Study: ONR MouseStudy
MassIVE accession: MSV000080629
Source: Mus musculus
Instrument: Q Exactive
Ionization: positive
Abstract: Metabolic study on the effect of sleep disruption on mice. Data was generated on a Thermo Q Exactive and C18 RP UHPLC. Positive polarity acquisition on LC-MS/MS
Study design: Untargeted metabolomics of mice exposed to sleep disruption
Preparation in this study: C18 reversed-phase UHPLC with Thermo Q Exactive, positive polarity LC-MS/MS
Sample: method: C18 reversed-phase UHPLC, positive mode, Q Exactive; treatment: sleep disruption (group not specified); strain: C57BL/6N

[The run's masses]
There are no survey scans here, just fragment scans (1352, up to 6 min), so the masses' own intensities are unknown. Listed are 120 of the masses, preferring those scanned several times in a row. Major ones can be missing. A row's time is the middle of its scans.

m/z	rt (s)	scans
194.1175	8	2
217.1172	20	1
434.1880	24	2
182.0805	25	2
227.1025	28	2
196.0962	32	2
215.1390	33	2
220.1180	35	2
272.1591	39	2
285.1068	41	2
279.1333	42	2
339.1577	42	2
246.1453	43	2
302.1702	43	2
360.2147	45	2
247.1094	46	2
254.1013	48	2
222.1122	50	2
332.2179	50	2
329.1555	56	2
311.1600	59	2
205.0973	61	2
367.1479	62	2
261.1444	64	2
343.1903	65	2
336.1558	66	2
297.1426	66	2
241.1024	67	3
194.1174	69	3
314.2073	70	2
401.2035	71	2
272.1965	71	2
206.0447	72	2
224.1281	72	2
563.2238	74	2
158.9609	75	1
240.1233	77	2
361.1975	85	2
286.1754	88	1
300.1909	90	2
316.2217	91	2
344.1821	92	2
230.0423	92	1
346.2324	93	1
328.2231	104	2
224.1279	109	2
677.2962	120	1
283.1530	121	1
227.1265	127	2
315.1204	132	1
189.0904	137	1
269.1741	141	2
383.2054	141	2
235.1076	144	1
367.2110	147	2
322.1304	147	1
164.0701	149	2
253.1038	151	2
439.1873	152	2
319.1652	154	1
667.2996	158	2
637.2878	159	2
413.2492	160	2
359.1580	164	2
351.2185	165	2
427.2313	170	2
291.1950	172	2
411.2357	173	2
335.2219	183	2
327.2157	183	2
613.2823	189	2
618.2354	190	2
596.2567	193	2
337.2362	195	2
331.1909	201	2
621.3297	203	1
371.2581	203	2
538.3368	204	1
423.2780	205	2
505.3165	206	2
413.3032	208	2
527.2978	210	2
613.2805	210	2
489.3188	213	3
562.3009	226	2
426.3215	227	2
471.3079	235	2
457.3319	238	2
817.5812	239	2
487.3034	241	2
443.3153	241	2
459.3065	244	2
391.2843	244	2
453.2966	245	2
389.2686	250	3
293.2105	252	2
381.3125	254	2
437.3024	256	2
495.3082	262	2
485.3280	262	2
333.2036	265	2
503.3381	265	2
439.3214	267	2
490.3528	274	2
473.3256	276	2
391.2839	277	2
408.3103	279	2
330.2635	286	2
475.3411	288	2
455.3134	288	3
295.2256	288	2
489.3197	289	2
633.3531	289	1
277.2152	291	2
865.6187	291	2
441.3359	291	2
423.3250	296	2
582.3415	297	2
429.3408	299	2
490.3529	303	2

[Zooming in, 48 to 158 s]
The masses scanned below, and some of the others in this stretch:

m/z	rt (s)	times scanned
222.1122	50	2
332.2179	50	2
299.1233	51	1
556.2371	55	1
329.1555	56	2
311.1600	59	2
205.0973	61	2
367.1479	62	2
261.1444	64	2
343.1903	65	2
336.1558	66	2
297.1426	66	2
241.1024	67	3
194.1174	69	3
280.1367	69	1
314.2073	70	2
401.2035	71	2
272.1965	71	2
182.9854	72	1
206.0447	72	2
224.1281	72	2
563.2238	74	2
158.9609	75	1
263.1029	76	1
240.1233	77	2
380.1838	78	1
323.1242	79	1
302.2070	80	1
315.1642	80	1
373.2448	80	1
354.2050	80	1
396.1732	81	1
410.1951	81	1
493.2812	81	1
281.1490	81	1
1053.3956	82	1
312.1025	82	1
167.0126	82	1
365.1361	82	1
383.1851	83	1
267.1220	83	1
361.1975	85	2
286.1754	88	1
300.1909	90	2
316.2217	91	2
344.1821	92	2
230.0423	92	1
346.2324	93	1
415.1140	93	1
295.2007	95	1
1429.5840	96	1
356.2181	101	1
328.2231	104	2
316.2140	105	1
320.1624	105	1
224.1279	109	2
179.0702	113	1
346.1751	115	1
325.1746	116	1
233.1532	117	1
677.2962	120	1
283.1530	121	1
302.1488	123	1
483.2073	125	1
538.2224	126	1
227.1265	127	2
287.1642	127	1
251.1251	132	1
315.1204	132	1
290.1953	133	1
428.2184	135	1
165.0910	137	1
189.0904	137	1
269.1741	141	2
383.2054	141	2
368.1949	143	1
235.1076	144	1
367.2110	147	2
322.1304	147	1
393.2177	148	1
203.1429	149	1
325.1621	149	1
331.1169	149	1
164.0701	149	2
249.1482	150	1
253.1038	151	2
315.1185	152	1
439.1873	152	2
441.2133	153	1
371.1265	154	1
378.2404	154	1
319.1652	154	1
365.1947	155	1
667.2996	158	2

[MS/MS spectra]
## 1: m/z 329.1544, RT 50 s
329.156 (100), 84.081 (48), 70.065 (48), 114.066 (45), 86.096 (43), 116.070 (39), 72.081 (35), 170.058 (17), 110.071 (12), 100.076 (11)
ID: Low-mass fragments fit 116.070 C5H10NO2+, 110.071 C5H8N3+, 100.076 C5H10NO+, 86.096 C5H12N+, 84.081 C5H10N+, 72.081 C4H10N+, 70.065 C4H8N+. Commonly read as 110.071 (histidine immonium), 86.096 (leucine or isoleucine immonium), 84.081 (lysine or pipecolate immonium), though other structures fit. Formula: undetermined. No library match.

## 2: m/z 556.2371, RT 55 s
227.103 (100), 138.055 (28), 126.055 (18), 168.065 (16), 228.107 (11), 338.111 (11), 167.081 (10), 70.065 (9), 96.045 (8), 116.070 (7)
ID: Low-mass fragments fit 126.055 C6H8NO2+, 116.070 C5H10NO2+, 96.045 C5H6NO+, 70.065 C4H8N+. Formula: undetermined. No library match.

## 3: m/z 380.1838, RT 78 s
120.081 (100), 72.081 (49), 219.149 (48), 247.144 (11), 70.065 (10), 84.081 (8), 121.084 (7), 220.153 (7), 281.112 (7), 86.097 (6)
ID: [M+H]+ of C18H25N3O6; a weak lead is Val-Phe-Asp, CC(C)C(N)C(=O)NC(Cc1ccccc1)C(=O)NC(CC(=O)O)C(=O)O or something close to it. Class: Polypeptides.
Annotated peaks: 70.065: C4H8N+; 72.081: C4H10N+; 84.081: C5H10N+; 86.097: C5H12N+; 120.081: C8H10N+; 219.149: C13H19N2O+ loss of C5H7NO5; 247.144: C14H19N2O2+ loss of C4H7NO4; 281.112: C13H17N2O5+ loss of C5H9NO

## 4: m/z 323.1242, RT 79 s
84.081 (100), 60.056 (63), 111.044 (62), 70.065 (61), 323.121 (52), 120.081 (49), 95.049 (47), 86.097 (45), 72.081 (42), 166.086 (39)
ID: Low-mass fragments fit 120.081 C8H10N+, 111.044 C6H7O2+, 95.049 C6H7O+, 86.097 C5H12N+, 84.081 C5H10N+, 72.081 C4H10N+, 70.065 C4H8N+. Commonly read as 120.081 (phenylalanine immonium), 86.097 (leucine or isoleucine immonium), 84.081 (lysine or pipecolate immonium), though other structures fit. Tentative formulas, best first: C15H19N2O6+, score 0.25. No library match.

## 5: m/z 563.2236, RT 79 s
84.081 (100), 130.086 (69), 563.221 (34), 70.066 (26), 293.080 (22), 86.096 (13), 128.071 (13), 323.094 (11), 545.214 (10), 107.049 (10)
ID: Best ion formula, uncertain: C27H35N2O11+.
Annotated peaks: 70.066: C4H8N+; 84.081: C5H10N+; 86.096: C5H12N+; 107.049: C7H7O+; 128.071: C6H10NO2+; 130.086: C6H12NO2+; 293.080: C18H13O4+; 545.214: C27H33N2O10+ loss of H2O; 563.221: C27H35N2O11+ (precursor)

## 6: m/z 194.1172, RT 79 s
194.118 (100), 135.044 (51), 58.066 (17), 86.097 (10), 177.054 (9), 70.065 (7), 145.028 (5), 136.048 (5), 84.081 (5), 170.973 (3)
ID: Ion C11H16NO2+, likely [M+H]+ of C11H15NO2; structure open.
Annotated peaks: 58.066: C3H8N+ loss of C8H8O2; 70.065: C4H8N+ loss of C7H8O2; 84.081: C5H10N+ loss of C6H6O2; 86.097: C5H12N+ loss of C6H4O2; 135.044: C8H7O2+ loss of C3H9N; 194.118: C11H16NO2+ (precursor)

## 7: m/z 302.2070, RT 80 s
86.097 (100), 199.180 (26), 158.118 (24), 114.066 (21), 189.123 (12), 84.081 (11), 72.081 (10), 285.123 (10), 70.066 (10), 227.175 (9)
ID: Ion C14H28N3O4+, likely [M+H]+ of C14H27N3O4; structure open.
Annotated peaks: 70.066: C4H8N+; 72.081: C4H10N+; 84.081: C5H10N+; 86.097: C5H12N+; 114.066: C4H8N3O+ loss of C10H20O3; 158.118: C8H16NO2+ loss of C6H12N2O2; 189.123: C8H17N2O3+ loss of C6H11NO; 199.180: C11H23N2O+ loss of C3H5NO3; 227.175: C12H23N2O2+ loss of C2H5NO2

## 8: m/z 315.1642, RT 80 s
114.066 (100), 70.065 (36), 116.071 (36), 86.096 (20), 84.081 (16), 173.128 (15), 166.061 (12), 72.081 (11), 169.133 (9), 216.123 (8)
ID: Low-mass fragments fit 173.128 C8H17N2O2+, 116.071 C5H10NO2+, 86.096 C5H12N+, 84.081 C5H10N+, 72.081 C4H10N+, 70.065 C4H8N+. Commonly read as 86.096 (leucine or isoleucine immonium), 84.081 (lysine or pipecolate immonium), 70.065 (proline immonium), though other structures fit. Formula: undetermined. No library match.

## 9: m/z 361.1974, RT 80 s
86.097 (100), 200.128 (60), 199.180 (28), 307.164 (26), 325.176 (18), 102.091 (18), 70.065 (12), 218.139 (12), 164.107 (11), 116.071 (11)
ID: Ion C16H29N2O7+, likely [M+H]+ of C16H28N2O7; structure open.
Annotated peaks: 70.065: C4H8N+; 86.097: C5H12N+; 102.091: C5H12NO+; 116.071: C5H10NO2+; 164.107: C10H14NO+ loss of C6H15NO6; 199.180: C11H23N2O+ loss of C5H6O6; 200.128: C10H18NO3+ loss of C6H11NO4; 218.139: C10H20NO4+ loss of C6H9NO3; 307.164: C16H23N2O4+ loss of 3 H2O; 325.176: C16H25N2O5+ loss of 2 H2O

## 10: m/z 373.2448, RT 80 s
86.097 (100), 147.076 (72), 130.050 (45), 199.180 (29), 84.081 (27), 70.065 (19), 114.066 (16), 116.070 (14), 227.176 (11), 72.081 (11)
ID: [M+H]+ of C17H32N4O5; a weak lead is Ile-Ile-Gln, CCC(C)C(N)C(=O)NC(C(=O)NC(CCC(N)=O)C(=O)O)C(C)CC or something close to it.
Annotated peaks: 70.065: C4H8N+; 72.081: C4H10N+; 84.081: C5H10N+; 86.097: C5H12N+; 114.066: C4H8N3O+; 116.070: C5H10NO2+; 130.050: C5H8NO3+; 147.076: C5H11N2O3+; 199.180: C11H23N2O+ loss of C6H10N2O4; 227.176: C12H23N2O2+ loss of C5H10N2O3
Ranked candidates for C17H32N4O5 [M+H]+: Ile-Ile-Gln, CCC(C)C(N)C(=O)NC(C(=O)NC(CCC(N)=O)C(=O)O)C(C)CC 0.12; Ile-Leu-Gln, CCC(C)C(N)C(=O)NC(CC(C)C)C(=O)NC(CCC(N)=O)C(=O)O 0.04; Leu-Leu-Gln, CC(C)CC(N)C(=O)NC(CC(C)C)C(=O)NC(CCC(N)=O)C(=O)O 0.03; none of these 0.81

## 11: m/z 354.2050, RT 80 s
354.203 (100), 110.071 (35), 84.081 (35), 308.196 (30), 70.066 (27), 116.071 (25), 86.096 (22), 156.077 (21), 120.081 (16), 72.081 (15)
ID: Low-mass fragments fit 120.081 C8H10N+, 116.071 C5H10NO2+, 86.096 C5H12N+, 84.081 C5H10N+, 72.081 C4H10N+, 70.066 C4H8N+. Commonly read as 120.081 (phenylalanine immonium), 86.096 (leucine or isoleucine immonium), 84.081 (lysine or pipecolate immonium), though other structures fit. Formula: undetermined. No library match.

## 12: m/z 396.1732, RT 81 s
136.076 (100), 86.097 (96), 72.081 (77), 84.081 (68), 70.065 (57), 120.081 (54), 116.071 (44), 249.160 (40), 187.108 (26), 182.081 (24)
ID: Best ion formula, uncertain: C16H27N3NaO7+. This ion alone may not settle the call.
Annotated peaks: 70.065: C4H8N+; 72.081: C4H10N+; 84.081: C5H10N+; 86.097: C5H12N+; 116.071: C5H10NO2+; 120.081: C8H10N+; 136.076: C8H10NO+; 182.081: C9H12NO3+; 187.108: C8H15N2O3+; 249.160: C14H21N2O2+ loss of C2H6NNaO5

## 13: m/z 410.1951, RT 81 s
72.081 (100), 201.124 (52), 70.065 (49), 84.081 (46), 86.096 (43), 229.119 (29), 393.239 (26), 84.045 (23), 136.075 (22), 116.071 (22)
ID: Low-mass fragments fit 116.071 C5H10NO2+, 86.096 C5H12N+, 84.081 C5H10N+, 84.045 C4H6NO+, 72.081 C4H10N+, 70.065 C4H8N+. Commonly read as 86.096 (leucine or isoleucine immonium), 84.081 (lysine or pipecolate immonium), 84.045 (glutamate or glutamine fragment), though other structures fit. Formula: undetermined. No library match.

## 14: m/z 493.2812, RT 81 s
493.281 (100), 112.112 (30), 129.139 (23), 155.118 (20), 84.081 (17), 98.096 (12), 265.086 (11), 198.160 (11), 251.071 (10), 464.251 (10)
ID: [M+H]+ of C28H36N4O4; a weak lead is O=C1CC2NCCCNCCCCN(CCCN1)C(=O)C1c3c(cccc32)OC1c1ccc(O)cc1 or something close to it.
Annotated peaks: 84.081: C5H10N+; 98.096: C6H12N+; 112.112: C7H14N+; 129.139: C7H17N2+; 155.118: C8H15N2O+; 198.160: C10H20N3O+; 251.071: C16H11O3+; 265.086: C17H13O3+; 493.281: C28H37N4O4+ (precursor)

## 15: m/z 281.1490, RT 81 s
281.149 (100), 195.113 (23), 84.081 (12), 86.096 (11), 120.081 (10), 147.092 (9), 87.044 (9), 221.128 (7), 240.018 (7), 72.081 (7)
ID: Ion C14H21N2O4+, likely [M+H]+ of C14H20N2O4; structure open. A better scan would help confirm this.
Annotated peaks: 72.081: C4H10N+; 84.081: C5H10N+ loss of C9H11NO4; 86.096: C5H12N+ loss of C9H9NO4; 87.044: C4H7O2+ loss of C10H14N2O2; 120.081: C8H10N+ loss of C6H11NO4; 147.092: C9H11N2+ loss of C5H10O4; 195.113: C10H15N2O2+ loss of C4H6O2; 221.128: C12H17N2O2+ loss of C2H4O2; 281.149: C14H21N2O4+ (precursor)

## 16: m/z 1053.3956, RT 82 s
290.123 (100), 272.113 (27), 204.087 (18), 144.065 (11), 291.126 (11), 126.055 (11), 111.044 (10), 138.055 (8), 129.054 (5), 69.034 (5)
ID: Low-mass fragments fit 144.065 C6H10NO3+, 69.034 C4H5O+. Formula: undetermined. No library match.

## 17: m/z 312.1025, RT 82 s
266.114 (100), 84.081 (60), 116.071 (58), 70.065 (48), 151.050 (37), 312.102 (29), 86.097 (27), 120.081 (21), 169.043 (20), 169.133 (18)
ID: Best ion formula, uncertain: C13H18N3O4S+.
Annotated peaks: 70.065: C4H8N+; 84.081: C5H10N+; 86.097: C5H12N+; 116.071: C5H10NO2+ loss of C8H8N2O2S; 120.081: C8H10N+ loss of C5H8N2O4S; 151.050: C7H7N2O2+ loss of C6H11NO2S; 169.043: C7H9N2OS+ loss of C6H9NO3; 266.114: C12H16N3O4+ loss of CH2S; 312.102: C13H18N3O4S+ (precursor)

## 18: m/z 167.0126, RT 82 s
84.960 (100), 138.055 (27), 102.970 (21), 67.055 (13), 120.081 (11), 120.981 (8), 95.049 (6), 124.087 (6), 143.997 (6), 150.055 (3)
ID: Likely inorganic or metal-containing ion.

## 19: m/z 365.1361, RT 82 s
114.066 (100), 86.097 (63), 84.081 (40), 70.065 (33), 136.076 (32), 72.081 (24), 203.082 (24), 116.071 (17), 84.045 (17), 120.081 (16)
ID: Low-mass fragments fit 136.076 C8H10NO+, 120.081 C8H10N+, 116.071 C5H10NO2+, 86.097 C5H12N+, 84.081 C5H10N+, 84.045 C4H6NO+, 72.081 C4H10N+, 70.065 C4H8N+. Commonly read as 136.076 (tyrosine immonium), 120.081 (phenylalanine immonium), 86.097 (leucine or isoleucine immonium), though other structures fit. Formula: undetermined. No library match.

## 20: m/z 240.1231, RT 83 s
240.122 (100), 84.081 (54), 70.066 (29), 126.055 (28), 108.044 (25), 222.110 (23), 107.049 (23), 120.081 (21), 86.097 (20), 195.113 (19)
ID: Best ion formula, uncertain: C12H18NO4+.
Annotated peaks: 70.066: C4H8N+ loss of C8H10O4; 84.081: C5H10N+ loss of C7H8O4; 86.097: C5H12N+ loss of C7H6O4; 107.049: C7H7O+ loss of C5H11NO3; 108.044: C6H6NO+ loss of C6H12O3; 120.081: C8H10N+ loss of C4H8O4; 126.055: C6H8NO2+ loss of C6H10O2; 240.122: C12H18NO4+ (precursor)

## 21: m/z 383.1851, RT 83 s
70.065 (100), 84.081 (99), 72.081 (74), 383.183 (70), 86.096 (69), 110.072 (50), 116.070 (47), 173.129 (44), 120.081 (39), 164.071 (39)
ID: Low-mass fragments fit 120.081 C8H10N+, 116.070 C5H10NO2+, 86.096 C5H12N+, 84.081 C5H10N+, 72.081 C4H10N+, 70.065 C4H8N+. Commonly read as 120.081 (phenylalanine immonium), 86.096 (leucine or isoleucine immonium), 84.081 (lysine or pipecolate immonium), though other structures fit. Formula: undetermined. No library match.

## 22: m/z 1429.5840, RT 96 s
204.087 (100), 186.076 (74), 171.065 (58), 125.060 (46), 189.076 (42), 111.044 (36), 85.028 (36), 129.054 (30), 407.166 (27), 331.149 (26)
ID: Low-mass fragments fit 85.028 C4H5O2+. Formula: undetermined. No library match.

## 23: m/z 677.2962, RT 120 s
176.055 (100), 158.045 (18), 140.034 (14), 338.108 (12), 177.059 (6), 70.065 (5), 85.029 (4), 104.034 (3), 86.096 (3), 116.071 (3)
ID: Best ion formula, uncertain: C26H49N2O18+. This ion alone may not settle the call.
Annotated peaks: 70.065: C4H8N+; 140.034: C6H6NO3+; 158.045: C6H8NO4+; 176.055: C6H10NO5+; 338.108: C12H20NO10+

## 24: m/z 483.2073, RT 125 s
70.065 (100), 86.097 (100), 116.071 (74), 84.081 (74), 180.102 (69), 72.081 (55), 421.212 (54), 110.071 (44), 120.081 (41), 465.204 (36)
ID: Low-mass fragments fit 120.081 C8H10N+, 116.071 C5H10NO2+, 110.071 C5H8N3+, 86.097 C5H12N+, 84.081 C5H10N+, 72.081 C4H10N+, 70.065 C4H8N+. Commonly read as 120.081 (phenylalanine immonium), 110.071 (histidine immonium), 86.097 (leucine or isoleucine immonium), though other structures fit. Tentative formulas, best first: C21H31N4O9+, score 0.08. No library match.

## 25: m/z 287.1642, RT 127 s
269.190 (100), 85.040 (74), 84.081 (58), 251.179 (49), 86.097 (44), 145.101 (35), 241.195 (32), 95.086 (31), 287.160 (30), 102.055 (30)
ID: Low-mass fragments fit 145.101 C11H13+, 95.086 C7H11+, 86.097 C5H12N+, 85.040 C3H5N2O+, 84.081 C5H10N+. Commonly read as 86.097 (leucine or isoleucine immonium), 84.081 (lysine or pipecolate immonium), though other structures fit. Formula: undetermined. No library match.

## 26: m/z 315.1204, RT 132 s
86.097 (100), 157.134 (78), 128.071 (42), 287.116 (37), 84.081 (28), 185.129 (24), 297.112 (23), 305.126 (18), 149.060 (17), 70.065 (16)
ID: Probably not a sample metabolite as such: calcium adduct ion, CaC12H23N2O5+.

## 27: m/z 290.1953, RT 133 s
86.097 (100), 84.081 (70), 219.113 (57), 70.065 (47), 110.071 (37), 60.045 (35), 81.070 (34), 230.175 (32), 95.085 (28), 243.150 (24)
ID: Best ion formula, uncertain: C14H28NO5+. This ion alone may not settle the call.
Annotated peaks: 60.045: C2H6NO+; 70.065: C4H8N+; 81.070: C6H9+; 84.081: C5H10N+; 86.097: C5H12N+; 95.085: C7H11+ loss of C7H17NO5; 230.175: C12H24NO3+ loss of C2H4O2

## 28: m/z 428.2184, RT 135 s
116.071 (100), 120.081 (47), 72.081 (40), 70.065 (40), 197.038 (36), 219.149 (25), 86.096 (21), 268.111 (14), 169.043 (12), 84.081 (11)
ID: [M+H]+ of C23H29N3O5; a weak lead is Val-Phe-Tyr, CC(C)C(N)C(=O)NC(Cc1ccccc1)C(=O)NC(Cc1ccc(O)cc1)C(=O)O or something close to it. Class: Polypeptides.
Annotated peaks: 70.065: C4H8N+; 72.081: C4H10N+; 84.081: C5H10N+; 86.096: C5H12N+; 116.071: C5H10NO2+; 120.081: C8H10N+; 219.149: C13H19N2O+; 268.111: C20H14N+

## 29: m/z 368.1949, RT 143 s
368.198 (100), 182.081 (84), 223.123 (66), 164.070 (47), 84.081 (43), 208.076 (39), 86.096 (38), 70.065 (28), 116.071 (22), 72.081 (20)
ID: Low-mass fragments fit 116.071 C5H10NO2+, 86.096 C5H12N+, 84.081 C5H10N+, 72.081 C4H10N+, 70.065 C4H8N+. Commonly read as 86.096 (leucine or isoleucine immonium), 84.081 (lysine or pipecolate immonium), 70.065 (proline immonium), though other structures fit. Formula: undetermined. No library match.

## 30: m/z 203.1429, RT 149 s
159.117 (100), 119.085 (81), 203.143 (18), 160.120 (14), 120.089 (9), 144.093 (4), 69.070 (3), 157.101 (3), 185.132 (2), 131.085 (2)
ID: Composition C14H19O+; not identified further.
Annotated peaks: 119.085: C9H11+ loss of C5H8O; 159.117: C12H15+ loss of C2H4O; 203.143: C14H19O+ (precursor)

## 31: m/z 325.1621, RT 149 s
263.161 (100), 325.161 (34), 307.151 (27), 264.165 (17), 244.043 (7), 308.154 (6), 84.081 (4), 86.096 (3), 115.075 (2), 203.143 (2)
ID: Ion C15H26NaO6+, likely [M+Na]+ of C15H26O6; structure open.
Annotated peaks: 263.161: C14H24NaO3+ loss of CH2O3; 307.151: C15H24NaO5+ loss of H2O; 325.161: C15H26NaO6+ (precursor)

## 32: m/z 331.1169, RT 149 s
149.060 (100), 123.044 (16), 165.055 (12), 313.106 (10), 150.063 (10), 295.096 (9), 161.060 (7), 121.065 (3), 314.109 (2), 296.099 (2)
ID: Ion C18H19O6+, likely [M+H]+ of C18H18O6; structure open. Class: Furanoid lignans.
Annotated peaks: 123.044: C7H7O2+; 149.060: C9H9O2+ loss of C9H10O4; 161.060: C10H9O2+ loss of C8H10O4; 165.055: C9H9O3+ loss of C9H10O3; 295.096: C18H15O4+ loss of 2 H2O; 313.106: C18H17O5+ loss of H2O
Ranked candidates for C18H18O6 [M+H]+: 3,4-bis[(3,4-dihydroxyphenyl)methyl]oxolan-2-one, O=C1OCC(Cc2ccc(O)c(O)c2)C1Cc1ccc(O)c(O)c1 0.13; O=C1OCC(Cc2cc(O)cc(O)c2)C1Cc1cc(O)cc(O)c1 (in silico) 0.06; none of these 0.81

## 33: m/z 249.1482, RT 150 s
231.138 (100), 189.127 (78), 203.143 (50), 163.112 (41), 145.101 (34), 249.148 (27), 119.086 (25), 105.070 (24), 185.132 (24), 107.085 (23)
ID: Composition C15H21O3+; not identified further.
Annotated peaks: 105.070: C8H9+ loss of C7H12O3; 107.085: C8H11+ loss of C7H10O3; 119.086: C9H11+ loss of C6H10O3; 145.101: C11H13+ loss of C4H8O3; 163.112: C11H15O+ loss of C4H6O2; 185.132: C14H17+ loss of CH2O2 + H2O; 189.127: C13H17O+ loss of C2H4O2; 203.143: C14H19O+ loss of CH2O2; 231.138: C15H19O2+ loss of H2O; 249.148: C15H21O3+ (precursor)

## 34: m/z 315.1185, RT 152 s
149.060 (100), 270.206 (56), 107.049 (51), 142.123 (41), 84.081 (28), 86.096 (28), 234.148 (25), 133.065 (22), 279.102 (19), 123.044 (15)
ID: Best ion formula, uncertain: C13H19N2O7+. This spectrum alone may not be enough to confirm it.
Annotated peaks: 84.081: C5H10N+; 86.096: C5H12N+; 107.049: C7H7O+; 123.044: C7H7O2+ loss of C6H12N2O5; 133.065: C9H9O+ loss of C4H10N2O6; 142.123: C8H16NO+ loss of C5H3NO6; 149.060: C9H9O2+ loss of C4H10N2O5

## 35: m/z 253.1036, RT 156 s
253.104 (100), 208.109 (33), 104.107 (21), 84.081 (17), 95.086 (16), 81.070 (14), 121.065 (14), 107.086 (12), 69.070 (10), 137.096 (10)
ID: Low-mass fragments fit 107.086 C8H11+, 95.086 C7H11+, 81.070 C6H9+, 69.070 C5H9+. Formula: undetermined. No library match.

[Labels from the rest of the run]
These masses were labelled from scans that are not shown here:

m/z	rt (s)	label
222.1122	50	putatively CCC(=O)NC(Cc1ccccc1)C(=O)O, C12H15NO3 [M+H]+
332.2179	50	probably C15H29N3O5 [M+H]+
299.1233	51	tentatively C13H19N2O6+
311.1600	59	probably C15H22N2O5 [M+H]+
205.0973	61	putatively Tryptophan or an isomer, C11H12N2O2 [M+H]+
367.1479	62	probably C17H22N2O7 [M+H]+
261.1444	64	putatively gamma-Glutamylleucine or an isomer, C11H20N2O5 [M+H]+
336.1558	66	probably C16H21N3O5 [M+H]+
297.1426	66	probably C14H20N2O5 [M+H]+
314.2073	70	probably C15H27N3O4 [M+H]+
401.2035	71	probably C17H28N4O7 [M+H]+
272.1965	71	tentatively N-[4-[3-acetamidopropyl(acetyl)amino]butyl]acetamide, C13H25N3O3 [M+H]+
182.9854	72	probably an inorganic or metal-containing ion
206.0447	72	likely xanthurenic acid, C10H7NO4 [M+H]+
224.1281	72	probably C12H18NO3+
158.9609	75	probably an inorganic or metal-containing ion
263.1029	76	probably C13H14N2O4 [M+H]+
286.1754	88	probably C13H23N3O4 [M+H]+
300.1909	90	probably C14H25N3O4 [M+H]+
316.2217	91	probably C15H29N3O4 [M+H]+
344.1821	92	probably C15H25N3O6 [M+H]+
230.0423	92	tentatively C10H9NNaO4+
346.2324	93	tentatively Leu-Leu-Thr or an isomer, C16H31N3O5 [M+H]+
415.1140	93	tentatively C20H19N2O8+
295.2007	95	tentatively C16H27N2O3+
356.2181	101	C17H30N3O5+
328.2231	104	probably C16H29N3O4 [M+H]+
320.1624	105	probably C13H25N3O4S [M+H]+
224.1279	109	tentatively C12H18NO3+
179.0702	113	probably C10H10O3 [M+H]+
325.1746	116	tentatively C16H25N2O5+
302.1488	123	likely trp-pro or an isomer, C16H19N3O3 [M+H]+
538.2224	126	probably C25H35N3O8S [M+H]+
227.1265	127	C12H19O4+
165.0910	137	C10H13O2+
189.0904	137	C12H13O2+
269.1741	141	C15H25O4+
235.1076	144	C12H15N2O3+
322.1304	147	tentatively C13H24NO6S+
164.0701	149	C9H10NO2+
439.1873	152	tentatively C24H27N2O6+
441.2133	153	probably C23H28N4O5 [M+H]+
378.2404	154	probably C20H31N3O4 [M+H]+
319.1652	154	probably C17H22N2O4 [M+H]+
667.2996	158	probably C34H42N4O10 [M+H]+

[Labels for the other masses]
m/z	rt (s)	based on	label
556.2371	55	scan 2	unknown
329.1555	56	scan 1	unknown
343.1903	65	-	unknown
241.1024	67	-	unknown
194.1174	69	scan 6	probably C11H15NO2 [M+H]+
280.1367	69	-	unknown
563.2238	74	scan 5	tentatively C27H35N2O11+
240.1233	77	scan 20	tentatively C12H18NO4+
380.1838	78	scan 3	tentatively Val-Phe-Asp or an isomer, C18H25N3O6 [M+H]+
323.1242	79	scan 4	unknown
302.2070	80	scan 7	probably C14H27N3O4 [M+H]+
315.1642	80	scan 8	unknown
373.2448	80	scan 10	tentatively Ile-Ile-Gln or an isomer, C17H32N4O5 [M+H]+
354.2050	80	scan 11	unknown
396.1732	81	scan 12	tentatively C16H27N3NaO7+
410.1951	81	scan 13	unknown
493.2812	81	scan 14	tentatively O=C1CC2NCCCNCCCCN(CCCN1)C(=O)C1c3c(cccc32)OC1c1ccc(O)cc1 or an isomer, C28H36N4O4 [M+H]+
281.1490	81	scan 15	probably C14H20N2O4 [M+H]+
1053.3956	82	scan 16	unknown
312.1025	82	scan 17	tentatively C13H18N3O4S+
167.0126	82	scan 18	probably an inorganic or metal-containing ion
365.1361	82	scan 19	unknown
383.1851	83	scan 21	unknown
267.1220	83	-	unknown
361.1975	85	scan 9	probably C16H28N2O7 [M+H]+
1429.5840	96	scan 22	unknown
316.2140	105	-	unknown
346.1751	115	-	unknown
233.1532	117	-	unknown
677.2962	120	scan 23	tentatively C26H49N2O18+
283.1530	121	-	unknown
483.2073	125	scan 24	unknown
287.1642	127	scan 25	unknown
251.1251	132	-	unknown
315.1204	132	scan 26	probably a calcium adduct ion
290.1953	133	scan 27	tentatively C14H28NO5+
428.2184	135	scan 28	tentatively Val-Phe-Tyr or an isomer, C23H29N3O5 [M+H]+
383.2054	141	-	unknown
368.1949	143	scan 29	unknown
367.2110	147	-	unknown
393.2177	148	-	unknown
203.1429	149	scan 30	C14H19O+
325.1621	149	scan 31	probably C15H26O6 [M+Na]+
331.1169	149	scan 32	probably C18H18O6 [M+H]+
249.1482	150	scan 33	C15H21O3+
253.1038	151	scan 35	unknown
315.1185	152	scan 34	tentatively C13H19N2O7+
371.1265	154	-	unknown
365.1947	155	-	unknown